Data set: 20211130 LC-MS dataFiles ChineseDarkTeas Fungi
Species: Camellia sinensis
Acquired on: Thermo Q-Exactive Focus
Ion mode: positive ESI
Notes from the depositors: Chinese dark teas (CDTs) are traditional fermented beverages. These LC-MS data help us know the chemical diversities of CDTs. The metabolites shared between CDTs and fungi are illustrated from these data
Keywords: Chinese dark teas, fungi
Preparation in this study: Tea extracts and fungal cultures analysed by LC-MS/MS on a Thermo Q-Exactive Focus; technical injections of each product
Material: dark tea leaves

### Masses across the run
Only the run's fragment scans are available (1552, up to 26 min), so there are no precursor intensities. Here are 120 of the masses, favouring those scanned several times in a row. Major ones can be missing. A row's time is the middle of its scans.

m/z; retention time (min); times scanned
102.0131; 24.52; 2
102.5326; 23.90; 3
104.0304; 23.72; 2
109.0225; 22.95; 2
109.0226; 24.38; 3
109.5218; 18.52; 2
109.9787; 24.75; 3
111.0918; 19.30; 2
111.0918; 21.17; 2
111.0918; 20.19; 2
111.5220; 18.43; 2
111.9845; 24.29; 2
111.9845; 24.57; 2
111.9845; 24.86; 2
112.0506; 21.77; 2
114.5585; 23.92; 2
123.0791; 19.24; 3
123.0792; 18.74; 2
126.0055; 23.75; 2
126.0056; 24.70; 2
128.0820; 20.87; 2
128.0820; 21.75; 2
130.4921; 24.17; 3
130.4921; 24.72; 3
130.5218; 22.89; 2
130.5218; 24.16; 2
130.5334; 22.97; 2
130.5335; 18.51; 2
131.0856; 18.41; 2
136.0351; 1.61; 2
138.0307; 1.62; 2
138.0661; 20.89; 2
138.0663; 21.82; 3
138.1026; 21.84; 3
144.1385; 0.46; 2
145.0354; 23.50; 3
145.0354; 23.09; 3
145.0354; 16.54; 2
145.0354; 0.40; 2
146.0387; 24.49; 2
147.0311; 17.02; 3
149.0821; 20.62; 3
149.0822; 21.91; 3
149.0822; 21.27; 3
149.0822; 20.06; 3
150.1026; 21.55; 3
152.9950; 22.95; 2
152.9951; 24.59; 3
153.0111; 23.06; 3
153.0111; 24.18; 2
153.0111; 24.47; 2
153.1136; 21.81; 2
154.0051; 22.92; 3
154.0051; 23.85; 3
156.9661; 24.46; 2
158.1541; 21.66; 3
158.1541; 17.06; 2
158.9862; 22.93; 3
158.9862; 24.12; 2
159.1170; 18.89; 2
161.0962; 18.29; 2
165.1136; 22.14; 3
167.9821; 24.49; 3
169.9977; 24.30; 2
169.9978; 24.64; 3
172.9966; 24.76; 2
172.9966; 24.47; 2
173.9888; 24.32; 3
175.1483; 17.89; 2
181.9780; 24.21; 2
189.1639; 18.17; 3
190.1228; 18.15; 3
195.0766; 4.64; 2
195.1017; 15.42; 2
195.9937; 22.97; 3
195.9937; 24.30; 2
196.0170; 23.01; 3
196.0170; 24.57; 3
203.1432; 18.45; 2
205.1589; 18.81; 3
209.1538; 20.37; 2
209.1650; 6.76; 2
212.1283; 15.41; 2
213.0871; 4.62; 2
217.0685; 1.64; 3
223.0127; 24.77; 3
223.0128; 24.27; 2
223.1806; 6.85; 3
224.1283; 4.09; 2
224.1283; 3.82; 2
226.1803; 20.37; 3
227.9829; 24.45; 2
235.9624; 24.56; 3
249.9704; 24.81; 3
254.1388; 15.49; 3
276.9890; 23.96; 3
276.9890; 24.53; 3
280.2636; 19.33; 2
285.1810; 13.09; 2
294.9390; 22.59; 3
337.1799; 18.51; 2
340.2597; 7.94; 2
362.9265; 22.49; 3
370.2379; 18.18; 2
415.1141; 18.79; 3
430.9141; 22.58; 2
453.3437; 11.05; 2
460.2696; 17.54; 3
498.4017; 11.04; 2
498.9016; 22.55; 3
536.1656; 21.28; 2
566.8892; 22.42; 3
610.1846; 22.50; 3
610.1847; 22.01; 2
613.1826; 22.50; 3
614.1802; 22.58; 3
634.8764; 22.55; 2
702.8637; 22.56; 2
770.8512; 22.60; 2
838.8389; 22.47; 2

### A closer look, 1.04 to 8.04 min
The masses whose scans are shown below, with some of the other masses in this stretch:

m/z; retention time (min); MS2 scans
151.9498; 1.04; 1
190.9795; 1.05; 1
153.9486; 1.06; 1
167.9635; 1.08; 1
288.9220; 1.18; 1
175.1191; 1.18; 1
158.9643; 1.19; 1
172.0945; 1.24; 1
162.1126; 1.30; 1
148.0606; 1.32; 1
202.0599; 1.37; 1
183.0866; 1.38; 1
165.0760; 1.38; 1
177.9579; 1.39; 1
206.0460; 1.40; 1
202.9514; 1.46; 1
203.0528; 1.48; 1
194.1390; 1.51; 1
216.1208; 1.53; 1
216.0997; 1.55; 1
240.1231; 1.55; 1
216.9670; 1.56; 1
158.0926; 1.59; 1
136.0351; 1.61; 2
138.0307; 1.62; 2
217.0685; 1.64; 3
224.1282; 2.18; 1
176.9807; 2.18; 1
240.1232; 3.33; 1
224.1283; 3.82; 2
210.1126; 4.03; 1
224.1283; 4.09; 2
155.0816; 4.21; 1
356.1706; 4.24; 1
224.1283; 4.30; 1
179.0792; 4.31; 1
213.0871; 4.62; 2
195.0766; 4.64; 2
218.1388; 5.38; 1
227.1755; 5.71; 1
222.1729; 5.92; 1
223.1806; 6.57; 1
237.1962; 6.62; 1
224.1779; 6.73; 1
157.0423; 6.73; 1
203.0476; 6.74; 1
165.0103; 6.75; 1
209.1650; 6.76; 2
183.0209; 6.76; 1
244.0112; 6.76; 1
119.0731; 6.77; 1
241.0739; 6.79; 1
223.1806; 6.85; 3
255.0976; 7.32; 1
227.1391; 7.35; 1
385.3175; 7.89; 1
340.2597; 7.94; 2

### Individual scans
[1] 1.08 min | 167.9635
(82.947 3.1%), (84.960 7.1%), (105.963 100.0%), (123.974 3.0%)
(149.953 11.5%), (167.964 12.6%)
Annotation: Reads as inorganic or metal-containing ion. (p = 0.80)

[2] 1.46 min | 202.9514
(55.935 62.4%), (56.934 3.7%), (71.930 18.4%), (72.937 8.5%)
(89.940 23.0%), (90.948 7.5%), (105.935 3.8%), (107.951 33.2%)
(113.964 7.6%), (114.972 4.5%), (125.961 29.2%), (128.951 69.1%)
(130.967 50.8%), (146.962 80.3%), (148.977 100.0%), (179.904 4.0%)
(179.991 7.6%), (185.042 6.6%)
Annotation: Reads as inorganic or metal-containing ion. (p = 0.80)

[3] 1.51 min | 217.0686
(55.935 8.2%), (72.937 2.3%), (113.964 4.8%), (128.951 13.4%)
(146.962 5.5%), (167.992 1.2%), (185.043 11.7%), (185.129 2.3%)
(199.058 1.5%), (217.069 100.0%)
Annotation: Reads as inorganic or metal-containing ion. (p = 0.80)

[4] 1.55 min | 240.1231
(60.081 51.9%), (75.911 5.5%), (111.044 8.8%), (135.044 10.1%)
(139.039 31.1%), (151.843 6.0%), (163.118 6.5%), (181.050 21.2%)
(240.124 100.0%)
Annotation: Ion formula C12H18NO4+; adduct and structure open. (p = 1.00). Class: Carboxylic acids and derivatives.
Peak formulas, by exact mass:
- 60.081 C3H10N+
- 111.044 C6H7O2+
- 135.044 C8H7O2+
- 139.039 C7H7O3+
- 181.050 C9H9O4+ (C3H9N lost)
- 240.124 C12H18NO4+ (precursor)
Ranked candidates for C12H17NO4 [M]+:
- 3-(3,4-dihydroxyphenyl)-2-(trimethylazaniumyl)propanoate, C[N+](C)(C)C(Cc1ccc(O)c(O)c1)C(=O)[O-] 22%
- none of these 78%

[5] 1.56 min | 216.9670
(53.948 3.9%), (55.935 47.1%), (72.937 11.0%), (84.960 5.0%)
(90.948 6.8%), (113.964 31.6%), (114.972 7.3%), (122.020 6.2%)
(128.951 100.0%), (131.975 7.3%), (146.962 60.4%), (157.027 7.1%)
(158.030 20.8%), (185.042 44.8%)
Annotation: Reads as inorganic or metal-containing ion. (p = 0.80)

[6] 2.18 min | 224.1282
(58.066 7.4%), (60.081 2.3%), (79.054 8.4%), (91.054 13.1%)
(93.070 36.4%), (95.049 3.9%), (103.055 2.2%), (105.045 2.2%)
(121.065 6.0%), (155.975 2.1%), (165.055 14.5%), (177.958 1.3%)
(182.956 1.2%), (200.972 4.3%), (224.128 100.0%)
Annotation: Ion formula C12H18NO3+; adduct and structure open. (p = 1.00).
Peak formulas, by exact mass:
- 58.066 C3H8N+
- 60.081 C3H10N+
- 79.054 C6H7+
- 91.054 C7H7+
- 93.070 C7H9+
- 95.049 C6H7O+
- 103.055 C8H7+
- 121.065 C8H9O+
- 165.055 C9H9O3+ (C3H9N lost)
- 224.128 C12H18NO3+ (precursor)
Ranked candidates for C12H18NO3 [M]+:
- tyrosine betaine, C[N+](C)(C)C(Cc1ccc(O)cc1)C(=O)O 10%
- C[N+](C)(C)CC(OC(=O)O)c1ccccc1 (in silico) 5%
- none of these 85%

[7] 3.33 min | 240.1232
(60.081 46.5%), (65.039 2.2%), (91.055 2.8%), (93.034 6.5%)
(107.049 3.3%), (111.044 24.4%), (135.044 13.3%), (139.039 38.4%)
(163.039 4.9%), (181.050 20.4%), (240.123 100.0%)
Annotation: Ion formula C12H18NO4+; adduct and structure open. (p = 1.00). Class: Carboxylic acids and derivatives.
Peak formulas, by exact mass:
- 60.081 C3H10N+
- 65.039 C5H5+
- 91.055 C7H7+
- 93.034 C6H5O+
- 107.049 C7H7O+
- 111.044 C6H7O2+
- 135.044 C8H7O2+
- 139.039 C7H7O3+
- 163.039 C9H7O3+
- 181.050 C9H9O4+ (C3H9N lost)
- 240.123 C12H18NO4+ (precursor)

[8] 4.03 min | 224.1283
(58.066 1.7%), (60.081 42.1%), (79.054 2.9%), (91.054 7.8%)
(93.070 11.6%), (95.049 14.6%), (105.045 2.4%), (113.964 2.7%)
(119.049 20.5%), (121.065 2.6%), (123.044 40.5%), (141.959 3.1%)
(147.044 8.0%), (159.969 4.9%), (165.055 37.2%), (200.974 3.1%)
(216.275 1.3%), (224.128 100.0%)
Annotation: [M]+ of C12H18NO3, probably tyrosine betaine, C[N+](C)(C)C(Cc1ccc(O)cc1)C(=O)O. (p = 0.74). Class: Carboxylic acids and derivatives.
Peak formulas, by exact mass:
- 58.066 C3H8N+
- 60.081 C3H10N+ protonated trimethylamine
- 79.054 C6H7+
- 91.054 C7H7+ benzyl/tropylium
- 93.070 C7H9+
- 95.049 C6H7O+
- 119.049 C8H7O+
- 121.065 C8H9O+
- 123.044 C7H7O2+
- 147.044 C9H7O2+
- 165.055 C9H9O3+ (C3H9N lost)
- 224.128 C12H18NO3+ (precursor)
Ranked candidates for C12H18NO3 [M]+:
- tyrosine betaine, C[N+](C)(C)C(Cc1ccc(O)cc1)C(=O)O 74%
- none of these 26%

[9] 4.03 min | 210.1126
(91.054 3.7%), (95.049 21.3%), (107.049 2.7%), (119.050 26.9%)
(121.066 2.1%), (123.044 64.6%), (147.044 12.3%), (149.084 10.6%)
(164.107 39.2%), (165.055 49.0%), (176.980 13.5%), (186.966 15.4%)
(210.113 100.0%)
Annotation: Likely formula C11H15NO3 ([M+H]+, ion C11H16NO3+). (p = 0.98). Class: Carboxylic acids and derivatives.
Peak formulas, by exact mass:
- 91.054 C7H7+
- 95.049 C6H7O+
- 107.049 C7H7O+
- 119.050 C8H7O+ (C3H9NO2 lost)
- 123.044 C7H7O2+ (C4H9NO lost)
- 147.044 C9H7O2+
- 149.084 C9H11NO+•
- 164.107 C10H14NO+ (CH2O2 lost)
- 165.055 C9H9O3+ (C2H7N lost)
- 210.113 C11H16NO3+ (precursor)
Ranked candidates for C11H15NO3 [M+H]+:
- CN(C)C(Cc1ccc(O)cc1)C(=O)O 33%
- none of these 67%

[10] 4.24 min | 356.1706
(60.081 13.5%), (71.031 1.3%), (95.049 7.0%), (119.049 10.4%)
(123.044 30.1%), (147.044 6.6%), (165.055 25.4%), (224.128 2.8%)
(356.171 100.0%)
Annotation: Tentative composition C17H26NO7+. (p = 0.89).
Peak formulas, by exact mass:
- 60.081 C3H10N+
- 95.049 C6H7O+
- 119.049 C8H7O+
- 123.044 C7H7O2+
- 147.044 C9H7O2+
- 165.055 C9H9O3+
- 224.128 C12H18NO3+
- 356.171 C17H26NO7+ (precursor)

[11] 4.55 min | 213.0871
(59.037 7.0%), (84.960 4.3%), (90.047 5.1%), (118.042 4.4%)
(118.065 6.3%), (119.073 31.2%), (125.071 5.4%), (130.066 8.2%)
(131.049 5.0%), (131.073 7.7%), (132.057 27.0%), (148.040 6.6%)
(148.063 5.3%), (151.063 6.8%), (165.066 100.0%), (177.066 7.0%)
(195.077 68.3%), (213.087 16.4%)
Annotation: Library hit: NC(CO)C(O)c1ccc([N+](=O)[O-])cc1; C9H12N2O4; [M+H]+. (Benzene and substituted derivatives).
Peak formulas, by exact mass:
- 118.065 C8H8N+ (CH5NO4 lost)
- 119.073 C8H9N+•
- 148.040 C8H6NO2+
- 165.066 C8H9N2O2+ (CH4O2 lost)
- 177.066 C9H9N2O2+ (2 H2O lost)
- 195.077 C9H11N2O3+ (H2O lost)
- 213.087 C9H13N2O4+ (precursor)

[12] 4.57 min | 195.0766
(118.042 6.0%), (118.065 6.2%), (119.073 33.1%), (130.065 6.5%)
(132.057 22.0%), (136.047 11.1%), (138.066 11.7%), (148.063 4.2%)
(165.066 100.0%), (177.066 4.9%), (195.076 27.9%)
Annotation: Comes out with scan 11, and the two masses fit one molecule, C9H12N2O4, as [M+H]+ there and [M+H-H2O]+ here. The ion is then C9H11N2O3+.
Peak formulas, by exact mass:
- 118.065 C8H8N+ (CH3NO3 lost)
- 119.073 C8H9N+•
- 165.066 C8H9N2O2+ (CH2O lost)
- 177.066 C9H9N2O2+ (H2O lost)
- 195.076 C9H11N2O3+ (precursor)

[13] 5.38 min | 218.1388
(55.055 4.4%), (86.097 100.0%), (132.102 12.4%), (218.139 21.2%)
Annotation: Ion formula C10H20NO4+; adduct and structure open. (p = 1.00). Class: Carboxylic acids and derivatives.
Peak formulas, by exact mass:
- 55.055 C4H7+
- 86.097 C5H12N+
- 132.102 C6H14NO2+ (C4H6O2 lost)
- 218.139 C10H20NO4+ (precursor)

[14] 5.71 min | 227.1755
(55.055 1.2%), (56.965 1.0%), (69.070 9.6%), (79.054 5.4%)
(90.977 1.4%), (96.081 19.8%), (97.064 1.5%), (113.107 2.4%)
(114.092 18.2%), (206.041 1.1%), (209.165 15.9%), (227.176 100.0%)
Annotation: Ion formula C12H23N2O2+; adduct and structure open. (p = 0.99).
Peak formulas, by exact mass:
- 55.055 C4H7+
- 69.070 C5H9+
- 79.054 C6H7+
- 96.081 C6H10N+
- 97.064 C6H9O+
- 113.107 C6H13N2+
- 114.092 C6H12NO+
- 209.165 C12H21N2O+ (H2O lost)
- 227.176 C12H23N2O2+ (precursor)

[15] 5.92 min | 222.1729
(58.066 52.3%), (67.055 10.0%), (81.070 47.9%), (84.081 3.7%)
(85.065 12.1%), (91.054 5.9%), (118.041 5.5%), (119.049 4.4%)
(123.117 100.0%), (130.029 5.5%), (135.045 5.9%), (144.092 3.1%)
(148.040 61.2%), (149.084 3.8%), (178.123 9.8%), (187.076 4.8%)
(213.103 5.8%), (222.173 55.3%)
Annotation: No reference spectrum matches. Formula: undetermined. By mass alone: 58.066 C3H8N+.

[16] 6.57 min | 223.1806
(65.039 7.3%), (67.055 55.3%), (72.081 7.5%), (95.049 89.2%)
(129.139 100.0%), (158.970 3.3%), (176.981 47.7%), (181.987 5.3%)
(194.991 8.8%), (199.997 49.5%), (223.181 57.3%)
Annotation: Likely formula C13H22N2O ([M+H]+, ion C13H23N2O+). (p = 0.93).
Peak formulas, by exact mass:
- 65.039 C5H5+
- 67.055 C5H7+
- 72.081 C4H10N+
- 95.049 C6H7O+
- 129.139 C7H17N2+ (C6H6O lost)
- 223.181 C13H23N2O+ (precursor)
Ranked candidates for C13H22N2O [M+H]+:
- Nigragillin, CC=CC=CC(=O)N1CC(C)N(C)CC1C 28%
- 1-(2,4,6-trimethylpiperazin-1-yl)hexa-2,4-dien-1-one, CC=CC=CC(=O)N1C(C)CN(C)CC1C 10%
- none of these 62%

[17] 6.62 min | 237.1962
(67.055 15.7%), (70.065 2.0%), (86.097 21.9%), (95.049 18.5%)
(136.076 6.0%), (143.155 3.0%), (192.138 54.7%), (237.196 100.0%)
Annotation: Likely formula C14H24N2O ([M+H]+, ion C14H25N2O+). (p = 0.86).
Peak formulas, by exact mass:
- 67.055 C5H7+
- 86.097 C5H12N+
- 95.049 C6H7O+
- 136.076 C8H10NO+
- 143.155 C8H19N2+ (C6H6O lost)
- 192.138 C12H18NO+ (C2H7N lost)
- 237.196 C14H25N2O+ (precursor)

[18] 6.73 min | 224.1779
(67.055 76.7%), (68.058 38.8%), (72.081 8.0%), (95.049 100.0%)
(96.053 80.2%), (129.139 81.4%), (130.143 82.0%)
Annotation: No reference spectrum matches. Formula: undetermined. By mass alone: 129.139 C7H17N2+, 95.049 C6H7O+, 67.055 C5H7+.

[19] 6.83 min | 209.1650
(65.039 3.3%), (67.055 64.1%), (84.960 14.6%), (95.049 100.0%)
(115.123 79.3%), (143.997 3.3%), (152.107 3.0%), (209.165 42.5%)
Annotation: Ion formula C12H21N2O+; adduct and structure open. (p = 1.00).
Peak formulas, by exact mass:
- 67.055 C5H7+
- 95.049 C6H7O+
- 115.123 C6H15N2+ (C6H6O lost)
- 209.165 C12H21N2O+ (precursor)

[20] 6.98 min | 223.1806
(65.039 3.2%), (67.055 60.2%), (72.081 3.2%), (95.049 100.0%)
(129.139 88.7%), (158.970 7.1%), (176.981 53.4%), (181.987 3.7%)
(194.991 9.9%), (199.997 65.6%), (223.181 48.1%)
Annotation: Likely formula C13H22N2O ([M+H]+, ion C13H23N2O+). (p = 0.92).
Peak formulas, by exact mass:
- 67.055 C5H7+
- 95.049 C6H7O+
- 129.139 C7H17N2+ (C6H6O lost)
- 223.181 C13H23N2O+ (precursor)
Ranked candidates for C13H22N2O [M+H]+:
- Nigragillin, CC=CC=CC(=O)N1CC(C)N(C)CC1C 21%
- 1-(2,4,6-trimethylpiperazin-1-yl)hexa-2,4-dien-1-one, CC=CC=CC(=O)N1C(C)CN(C)CC1C 10%
- none of these 69%

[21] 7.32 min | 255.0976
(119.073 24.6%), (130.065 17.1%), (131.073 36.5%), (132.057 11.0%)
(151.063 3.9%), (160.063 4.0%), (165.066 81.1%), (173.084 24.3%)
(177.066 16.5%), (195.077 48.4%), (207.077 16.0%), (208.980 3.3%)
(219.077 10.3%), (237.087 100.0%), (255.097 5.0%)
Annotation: Ion formula C11H15N2O5+; adduct and structure open. (p = 1.00). Class: Benzene and substituted derivatives.
Peak formulas, by exact mass:
- 119.073 C8H9N+•
- 130.065 C9H8N+
- 131.073 C9H9N+•
- 132.057 C9H8O+•
- 165.066 C8H9N2O2+ (C3H6O3 lost)
- 177.066 C9H9N2O2+ (C2H6O3 lost)
- 195.077 C9H11N2O3+ (C2H4O2 lost)
- 207.077 C10H11N2O3+ (CH4O2 lost)
- 219.077 C11H11N2O3+ (2 H2O lost)
- 237.087 C11H13N2O4+ (H2O lost)
- 255.097 C11H15N2O5+ (precursor)

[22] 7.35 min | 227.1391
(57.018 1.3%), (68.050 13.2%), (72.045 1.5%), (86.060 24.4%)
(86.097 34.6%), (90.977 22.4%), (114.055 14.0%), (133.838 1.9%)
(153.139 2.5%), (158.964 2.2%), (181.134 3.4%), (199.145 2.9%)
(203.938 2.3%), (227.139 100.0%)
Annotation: Likely formula C11H18N2O3 ([M+H]+, ion C11H19N2O3+). (p = 0.97). Class: Carboxylic acids and derivatives.
Peak formulas, by exact mass:
- 68.050 C4H6N+
- 72.045 C3H6NO+
- 86.060 C4H8NO+
- 86.097 C5H12N+
- 114.055 C5H8NO2+
- 153.139 C9H17N2+ (C2H2O3 lost)
- 181.134 C10H17N2O+ (CH2O2 lost)
- 199.145 C10H19N2O2+ (CO lost)
- 227.139 C11H19N2O3+ (precursor)
Ranked candidates for C11H18N2O3 [M+H]+:
- CC(C)CC1NC(=O)C2C(O)CCN2C1=O 23%
- cyclo(L-Leu-L-4-Hyp), CC(C)CC1NC(=O)C2CC(O)CN2C1=O 14%
- CC(C)CC1N=C(O)C2CCC(O)N2C1=O 4%
- none of these 59%

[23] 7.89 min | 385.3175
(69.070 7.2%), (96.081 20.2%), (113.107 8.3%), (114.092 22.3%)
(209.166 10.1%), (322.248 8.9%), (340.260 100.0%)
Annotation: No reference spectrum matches. Ranked ion formulas (unconfirmed): C20H41N4O3+ 0.81. The first would be C20H40N4O3 as [M+H]+. Under C20H41N4O3+: fragments: 340.260 C18H34N3O3+, 209.166 C12H21N2O+, 114.092 C6H12NO+, 113.107 C6H13N2+, 96.081 C6H10N+, 69.070 C5H9+. Mass differences fit C2H7N to 340.260.

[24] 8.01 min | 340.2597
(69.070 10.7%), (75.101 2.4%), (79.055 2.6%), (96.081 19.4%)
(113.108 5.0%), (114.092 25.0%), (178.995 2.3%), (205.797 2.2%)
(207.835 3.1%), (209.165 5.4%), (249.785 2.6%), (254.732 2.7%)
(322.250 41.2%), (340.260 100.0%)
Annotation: [M+H]+ of C18H33N3O3, probably O=C1CCCCCNC(=O)CCCCCNC(=O)CCCCCN1. (p = 0.73). Class: Lactams.
Peak formulas, by exact mass:
- 69.070 C5H9+
- 79.055 C6H7+
- 96.081 C6H10N+
- 113.108 C6H13N2+
- 114.092 C6H12NO+
- 209.165 C12H21N2O+
- 322.250 C18H32N3O2+ (H2O lost)
- 340.260 C18H34N3O3+ (precursor)
Ranked candidates for C18H33N3O3 [M+H]+:
- O=C1CCCCCNC(=O)CCCCCNC(=O)CCCCCN1 73%
- none of these 27%

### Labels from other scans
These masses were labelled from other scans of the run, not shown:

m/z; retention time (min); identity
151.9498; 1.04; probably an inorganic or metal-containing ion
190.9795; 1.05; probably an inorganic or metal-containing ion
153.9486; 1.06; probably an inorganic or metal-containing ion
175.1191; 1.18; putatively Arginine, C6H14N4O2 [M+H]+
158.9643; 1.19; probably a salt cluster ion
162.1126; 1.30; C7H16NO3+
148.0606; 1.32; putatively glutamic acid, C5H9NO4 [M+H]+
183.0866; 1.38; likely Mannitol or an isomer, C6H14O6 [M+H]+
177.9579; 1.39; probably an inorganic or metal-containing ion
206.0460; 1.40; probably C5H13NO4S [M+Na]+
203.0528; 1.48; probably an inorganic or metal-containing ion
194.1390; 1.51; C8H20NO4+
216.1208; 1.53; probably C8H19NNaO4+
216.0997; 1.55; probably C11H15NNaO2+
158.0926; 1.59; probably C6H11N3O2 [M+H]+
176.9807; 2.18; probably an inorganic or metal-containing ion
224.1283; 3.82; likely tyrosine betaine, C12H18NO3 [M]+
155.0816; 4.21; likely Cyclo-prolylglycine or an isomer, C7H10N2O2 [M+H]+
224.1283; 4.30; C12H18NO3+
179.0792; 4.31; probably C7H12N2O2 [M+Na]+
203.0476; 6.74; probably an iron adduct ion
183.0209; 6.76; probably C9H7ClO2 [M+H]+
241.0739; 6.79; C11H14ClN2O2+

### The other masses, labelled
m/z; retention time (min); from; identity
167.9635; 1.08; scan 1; probably an inorganic or metal-containing ion
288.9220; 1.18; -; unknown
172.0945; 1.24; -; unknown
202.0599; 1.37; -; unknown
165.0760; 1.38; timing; probably [M+H-H2O]+ of the molecule that gives 183.0866 (likely Mannitol or an isomer)
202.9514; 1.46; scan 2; probably an inorganic or metal-containing ion
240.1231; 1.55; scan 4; C12H18NO4+
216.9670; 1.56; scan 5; probably an inorganic or metal-containing ion
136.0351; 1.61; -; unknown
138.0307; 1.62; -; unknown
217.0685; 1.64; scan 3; probably an inorganic or metal-containing ion
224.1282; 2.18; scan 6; C12H18NO3+
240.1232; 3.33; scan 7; C12H18NO4+
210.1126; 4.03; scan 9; probably C11H15NO3 [M+H]+
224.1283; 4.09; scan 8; likely tyrosine betaine, C12H18NO3 [M]+
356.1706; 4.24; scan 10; tentatively C17H26NO7+
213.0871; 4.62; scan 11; putatively NC(CO)C(O)c1ccc([N+](=O)[O-])cc1, C9H12N2O4 [M+H]+
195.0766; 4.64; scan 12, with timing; probably [M+H-H2O]+ of the molecule that gives 213.0871 (putatively NC(CO)C(O)c1ccc([N+](=O)[O-])cc1)
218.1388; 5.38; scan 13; C10H20NO4+
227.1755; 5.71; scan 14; C12H23N2O2+
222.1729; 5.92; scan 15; unknown
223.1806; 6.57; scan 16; probably C13H22N2O [M+H]+
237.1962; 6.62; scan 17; probably C14H24N2O [M+H]+
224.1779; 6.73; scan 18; unknown
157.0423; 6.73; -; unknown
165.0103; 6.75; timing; probably [M+H-H2O]+ of the molecule that gives 183.0209 (C9H7ClO2)
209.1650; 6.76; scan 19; C12H21N2O+
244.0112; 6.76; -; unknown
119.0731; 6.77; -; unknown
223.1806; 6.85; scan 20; probably C13H22N2O [M+H]+
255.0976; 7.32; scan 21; C11H15N2O5+
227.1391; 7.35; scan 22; probably C11H18N2O3 [M+H]+
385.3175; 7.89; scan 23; unknown
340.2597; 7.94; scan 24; likely O=C1CCCCCNC(=O)CCCCCNC(=O)CCCCCN1, C18H33N3O3 [M+H]+, usually a lab contaminant

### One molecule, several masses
- At 1.38 min, 2 masses probably come from one molecule, likely Mannitol or an isomer (C6H14O6): 183.0866 [M+H]+ and 165.0760 [M+H-H2O]+.
- At 4.62 min, 2 masses probably come from one molecule, putatively NC(CO)C(O)c1ccc([N+](=O)[O-])cc1 (C9H12N2O4): 213.0871 [M+H]+ and 195.0766 [M+H-H2O]+.
- At 6.76 min, 2 masses probably come from one molecule, C9H7ClO2: 183.0209 [M+H]+ and 165.0103 [M+H-H2O]+.